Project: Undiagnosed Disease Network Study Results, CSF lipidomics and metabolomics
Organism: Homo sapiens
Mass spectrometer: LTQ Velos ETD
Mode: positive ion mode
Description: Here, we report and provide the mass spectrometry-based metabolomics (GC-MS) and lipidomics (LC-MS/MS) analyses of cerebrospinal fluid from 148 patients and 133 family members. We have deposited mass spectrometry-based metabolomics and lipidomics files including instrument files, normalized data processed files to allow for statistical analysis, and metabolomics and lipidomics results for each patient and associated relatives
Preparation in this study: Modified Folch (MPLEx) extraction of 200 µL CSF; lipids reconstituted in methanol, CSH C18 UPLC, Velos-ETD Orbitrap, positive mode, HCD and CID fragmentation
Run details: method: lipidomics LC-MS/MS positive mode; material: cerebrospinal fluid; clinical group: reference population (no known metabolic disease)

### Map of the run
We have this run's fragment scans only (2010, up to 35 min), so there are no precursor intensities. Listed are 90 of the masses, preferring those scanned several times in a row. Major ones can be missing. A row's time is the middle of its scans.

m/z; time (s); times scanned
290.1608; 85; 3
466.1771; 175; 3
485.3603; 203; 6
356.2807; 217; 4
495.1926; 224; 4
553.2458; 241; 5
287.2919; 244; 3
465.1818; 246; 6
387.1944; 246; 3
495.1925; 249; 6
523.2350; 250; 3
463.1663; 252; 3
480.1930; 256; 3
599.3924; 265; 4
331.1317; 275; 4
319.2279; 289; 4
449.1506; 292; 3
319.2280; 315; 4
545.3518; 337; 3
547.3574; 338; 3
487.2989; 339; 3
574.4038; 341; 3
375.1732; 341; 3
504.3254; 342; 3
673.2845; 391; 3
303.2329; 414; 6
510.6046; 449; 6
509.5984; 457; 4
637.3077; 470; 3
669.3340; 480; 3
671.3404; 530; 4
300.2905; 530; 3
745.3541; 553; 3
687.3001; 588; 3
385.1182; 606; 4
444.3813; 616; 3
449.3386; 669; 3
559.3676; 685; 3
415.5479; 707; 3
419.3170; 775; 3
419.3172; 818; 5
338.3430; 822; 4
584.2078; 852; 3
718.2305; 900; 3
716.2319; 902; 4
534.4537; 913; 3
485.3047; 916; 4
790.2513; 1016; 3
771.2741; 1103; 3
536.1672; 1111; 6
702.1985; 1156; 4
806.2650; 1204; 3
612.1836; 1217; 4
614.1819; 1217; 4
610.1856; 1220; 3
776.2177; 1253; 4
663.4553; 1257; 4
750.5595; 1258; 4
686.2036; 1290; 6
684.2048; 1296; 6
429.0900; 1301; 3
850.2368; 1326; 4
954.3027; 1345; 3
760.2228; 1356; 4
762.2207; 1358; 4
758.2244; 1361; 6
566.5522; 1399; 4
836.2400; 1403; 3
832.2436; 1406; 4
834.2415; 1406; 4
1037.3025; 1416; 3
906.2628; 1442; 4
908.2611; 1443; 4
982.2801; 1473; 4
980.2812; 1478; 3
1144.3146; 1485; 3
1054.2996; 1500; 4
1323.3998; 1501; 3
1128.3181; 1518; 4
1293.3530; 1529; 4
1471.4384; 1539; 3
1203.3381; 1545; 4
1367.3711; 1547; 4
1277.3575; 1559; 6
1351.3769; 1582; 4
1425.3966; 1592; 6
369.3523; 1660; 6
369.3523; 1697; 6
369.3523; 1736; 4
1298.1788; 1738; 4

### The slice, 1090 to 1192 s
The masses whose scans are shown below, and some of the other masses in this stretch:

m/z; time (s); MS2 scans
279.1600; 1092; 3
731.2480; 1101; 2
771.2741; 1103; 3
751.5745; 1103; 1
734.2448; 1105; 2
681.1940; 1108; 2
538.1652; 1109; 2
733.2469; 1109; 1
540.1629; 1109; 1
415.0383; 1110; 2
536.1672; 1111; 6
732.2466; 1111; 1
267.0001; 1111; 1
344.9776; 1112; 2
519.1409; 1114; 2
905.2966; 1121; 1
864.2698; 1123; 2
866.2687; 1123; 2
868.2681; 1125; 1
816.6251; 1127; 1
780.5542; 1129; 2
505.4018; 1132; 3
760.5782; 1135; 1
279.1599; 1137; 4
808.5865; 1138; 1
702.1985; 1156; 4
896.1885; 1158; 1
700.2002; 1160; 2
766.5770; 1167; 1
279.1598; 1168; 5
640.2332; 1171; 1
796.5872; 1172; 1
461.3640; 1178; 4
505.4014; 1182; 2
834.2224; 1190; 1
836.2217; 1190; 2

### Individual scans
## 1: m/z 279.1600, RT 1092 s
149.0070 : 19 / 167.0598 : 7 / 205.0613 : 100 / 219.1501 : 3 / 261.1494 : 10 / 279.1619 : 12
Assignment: Composition C16H23O4+; not identified further. A better scan would help confirm this. Some main peaks are unassigned, so the spectrum may be mixed.

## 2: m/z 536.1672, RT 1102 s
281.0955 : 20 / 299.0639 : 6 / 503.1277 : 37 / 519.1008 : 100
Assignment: Reads as siloxane background ion. A better scan would help confirm this.

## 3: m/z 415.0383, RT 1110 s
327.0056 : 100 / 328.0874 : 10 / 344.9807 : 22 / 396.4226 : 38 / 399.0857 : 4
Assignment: Reads as inorganic or metal-containing ion. A better scan would help confirm this.

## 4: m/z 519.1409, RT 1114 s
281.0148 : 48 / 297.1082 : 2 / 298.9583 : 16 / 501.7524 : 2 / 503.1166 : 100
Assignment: Reads as siloxane background ion. A better scan would help confirm this.

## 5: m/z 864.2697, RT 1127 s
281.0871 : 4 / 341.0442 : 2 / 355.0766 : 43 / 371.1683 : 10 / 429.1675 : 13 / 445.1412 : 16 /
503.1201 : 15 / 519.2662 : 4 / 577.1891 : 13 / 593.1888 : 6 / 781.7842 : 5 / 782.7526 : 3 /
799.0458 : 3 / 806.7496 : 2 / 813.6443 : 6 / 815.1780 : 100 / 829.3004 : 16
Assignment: Reads as siloxane background ion. A better scan would help confirm this.

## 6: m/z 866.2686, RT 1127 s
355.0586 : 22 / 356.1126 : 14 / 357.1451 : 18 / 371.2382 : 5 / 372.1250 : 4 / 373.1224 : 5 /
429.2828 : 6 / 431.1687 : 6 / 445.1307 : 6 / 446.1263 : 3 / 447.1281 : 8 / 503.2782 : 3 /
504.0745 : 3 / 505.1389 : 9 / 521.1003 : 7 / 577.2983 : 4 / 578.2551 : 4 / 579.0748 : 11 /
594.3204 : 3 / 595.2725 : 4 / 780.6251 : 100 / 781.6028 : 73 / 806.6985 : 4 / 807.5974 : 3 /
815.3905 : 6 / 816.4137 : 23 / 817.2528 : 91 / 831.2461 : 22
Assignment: Reads as siloxane background ion. A better scan would help confirm this.

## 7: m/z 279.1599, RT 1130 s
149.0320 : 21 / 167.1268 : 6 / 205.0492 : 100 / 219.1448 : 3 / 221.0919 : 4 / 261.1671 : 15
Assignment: Composition C16H23O4+; not identified further. A better scan would help confirm this. Some main peaks are unassigned, so the spectrum may be mixed.

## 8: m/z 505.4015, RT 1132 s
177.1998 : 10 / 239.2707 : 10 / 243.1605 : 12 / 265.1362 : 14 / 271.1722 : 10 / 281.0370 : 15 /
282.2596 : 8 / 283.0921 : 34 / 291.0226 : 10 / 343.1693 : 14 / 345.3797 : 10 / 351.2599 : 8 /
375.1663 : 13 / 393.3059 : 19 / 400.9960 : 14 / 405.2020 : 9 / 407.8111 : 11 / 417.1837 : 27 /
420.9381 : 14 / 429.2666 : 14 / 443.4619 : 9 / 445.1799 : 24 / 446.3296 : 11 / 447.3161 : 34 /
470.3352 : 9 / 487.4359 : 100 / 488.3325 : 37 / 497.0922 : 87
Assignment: Reads as siloxane background ion. A better scan would help confirm this.

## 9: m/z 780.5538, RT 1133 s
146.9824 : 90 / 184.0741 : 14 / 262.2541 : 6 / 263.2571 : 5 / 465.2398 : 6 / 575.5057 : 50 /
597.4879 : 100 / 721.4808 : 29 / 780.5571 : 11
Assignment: C42H80NNaO8P+; most likely C42H80NO8P as [M+Na]+. No structure assigned. Likely class: Glycerophospholipids.
Peaks: 780.5571 = precursor; 721.4808 = C39H71NaO8P+; 575.5057 = C37H67O4+; 465.2398 = C23H39NaO6P+; 262.2541 = C18H32N+; 146.9824 = C2H5NaO4P+

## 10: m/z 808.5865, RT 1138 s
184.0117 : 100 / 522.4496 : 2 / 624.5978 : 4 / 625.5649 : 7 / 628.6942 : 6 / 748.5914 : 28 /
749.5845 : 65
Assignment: Tentative composition C46H83NO8P+.

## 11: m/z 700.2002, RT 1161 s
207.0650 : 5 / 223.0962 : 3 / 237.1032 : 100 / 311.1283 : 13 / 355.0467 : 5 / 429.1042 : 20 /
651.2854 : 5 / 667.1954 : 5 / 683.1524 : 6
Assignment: Reads as siloxane background ion. A better scan would help confirm this.

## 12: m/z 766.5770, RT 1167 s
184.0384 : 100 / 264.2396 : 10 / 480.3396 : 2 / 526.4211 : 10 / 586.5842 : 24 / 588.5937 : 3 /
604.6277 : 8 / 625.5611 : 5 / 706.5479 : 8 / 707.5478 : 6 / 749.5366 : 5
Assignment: Tentative composition C44H81NO7P+. A better scan would help confirm this.

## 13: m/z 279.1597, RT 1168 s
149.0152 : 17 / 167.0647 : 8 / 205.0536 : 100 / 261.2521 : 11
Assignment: Composition C16H23O4+; not identified further. A better scan would help confirm this. Some main peaks are unassigned, so the spectrum may be mixed.

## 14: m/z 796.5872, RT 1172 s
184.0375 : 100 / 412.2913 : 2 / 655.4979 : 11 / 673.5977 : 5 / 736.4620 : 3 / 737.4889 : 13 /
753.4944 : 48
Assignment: Tentative composition C45H83NO8P+.
Peaks: 184.0375 = C4H11NO5P+

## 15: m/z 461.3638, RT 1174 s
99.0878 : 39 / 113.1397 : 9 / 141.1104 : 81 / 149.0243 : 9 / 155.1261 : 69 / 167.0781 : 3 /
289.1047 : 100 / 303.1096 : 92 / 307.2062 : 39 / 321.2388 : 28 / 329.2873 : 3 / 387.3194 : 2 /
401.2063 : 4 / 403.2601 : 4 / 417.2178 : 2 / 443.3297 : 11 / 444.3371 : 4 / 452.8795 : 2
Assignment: Composition C29H49O4+; not identified further. A better scan would help confirm this. Some main peaks are unassigned, so the spectrum may be mixed.

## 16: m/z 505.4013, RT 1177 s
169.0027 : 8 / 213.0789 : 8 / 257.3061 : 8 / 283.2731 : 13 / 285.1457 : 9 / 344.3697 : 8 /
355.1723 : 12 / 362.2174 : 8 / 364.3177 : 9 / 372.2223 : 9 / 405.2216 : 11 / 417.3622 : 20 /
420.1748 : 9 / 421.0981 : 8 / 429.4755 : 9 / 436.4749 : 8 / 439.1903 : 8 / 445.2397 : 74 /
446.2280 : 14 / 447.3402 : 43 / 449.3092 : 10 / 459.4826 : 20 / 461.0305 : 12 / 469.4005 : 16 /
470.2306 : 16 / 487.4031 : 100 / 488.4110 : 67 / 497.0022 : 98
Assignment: Tentative composition C30H53N2O4+. A better scan would help confirm this.

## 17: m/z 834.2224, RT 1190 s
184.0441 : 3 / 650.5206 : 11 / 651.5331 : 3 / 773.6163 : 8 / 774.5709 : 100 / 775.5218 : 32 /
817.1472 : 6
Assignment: Reads as siloxane background ion. A better scan would help confirm this.

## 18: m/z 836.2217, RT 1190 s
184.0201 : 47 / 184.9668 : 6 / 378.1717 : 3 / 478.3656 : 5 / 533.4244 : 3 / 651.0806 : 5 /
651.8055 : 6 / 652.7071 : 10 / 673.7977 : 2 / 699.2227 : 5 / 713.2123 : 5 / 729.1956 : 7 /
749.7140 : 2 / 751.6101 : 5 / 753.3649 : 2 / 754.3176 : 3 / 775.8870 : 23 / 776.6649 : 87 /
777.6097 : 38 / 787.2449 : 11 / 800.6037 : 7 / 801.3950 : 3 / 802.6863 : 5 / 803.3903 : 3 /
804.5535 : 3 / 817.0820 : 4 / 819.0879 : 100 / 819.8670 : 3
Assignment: Reads as siloxane background ion. A better scan would help confirm this.

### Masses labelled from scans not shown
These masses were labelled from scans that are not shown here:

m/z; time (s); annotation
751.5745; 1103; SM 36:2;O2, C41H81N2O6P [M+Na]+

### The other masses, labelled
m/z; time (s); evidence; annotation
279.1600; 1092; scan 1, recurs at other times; probably C16H23O4+ (the spectrum may be mixed) (perhaps background, or a peak's tail)
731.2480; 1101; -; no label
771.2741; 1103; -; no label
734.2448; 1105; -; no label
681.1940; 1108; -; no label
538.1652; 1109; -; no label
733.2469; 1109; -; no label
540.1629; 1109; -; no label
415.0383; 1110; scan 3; probably an inorganic or metal-containing ion
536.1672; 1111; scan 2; probably a siloxane background ion
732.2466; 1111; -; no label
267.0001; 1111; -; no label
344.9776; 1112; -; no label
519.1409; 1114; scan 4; probably a siloxane background ion
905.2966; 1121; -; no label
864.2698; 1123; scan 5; probably a siloxane background ion
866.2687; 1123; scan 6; probably a siloxane background ion
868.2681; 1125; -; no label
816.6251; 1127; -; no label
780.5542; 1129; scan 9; probably C42H80NO8P [M+Na]+
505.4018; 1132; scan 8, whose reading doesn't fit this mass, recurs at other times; no label (perhaps background, or a peak's tail)
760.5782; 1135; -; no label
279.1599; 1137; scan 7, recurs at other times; probably C16H23O4+ (the spectrum may be mixed) (perhaps background, or a peak's tail)
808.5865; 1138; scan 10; tentatively C46H83NO8P+
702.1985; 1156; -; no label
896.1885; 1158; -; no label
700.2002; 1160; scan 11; probably a siloxane background ion
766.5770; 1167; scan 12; tentatively C44H81NO7P+
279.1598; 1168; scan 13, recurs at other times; probably C16H23O4+ (the spectrum may be mixed) (perhaps background, or a peak's tail)
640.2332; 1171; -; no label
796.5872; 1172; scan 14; tentatively C45H83NO8P+
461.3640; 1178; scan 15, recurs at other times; probably C29H49O4+ (the spectrum may be mixed) (perhaps background, or a peak's tail)
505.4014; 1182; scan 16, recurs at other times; tentatively C30H53N2O4+ (perhaps background, or a peak's tail)
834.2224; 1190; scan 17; probably a siloxane background ion
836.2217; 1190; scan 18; probably a siloxane background ion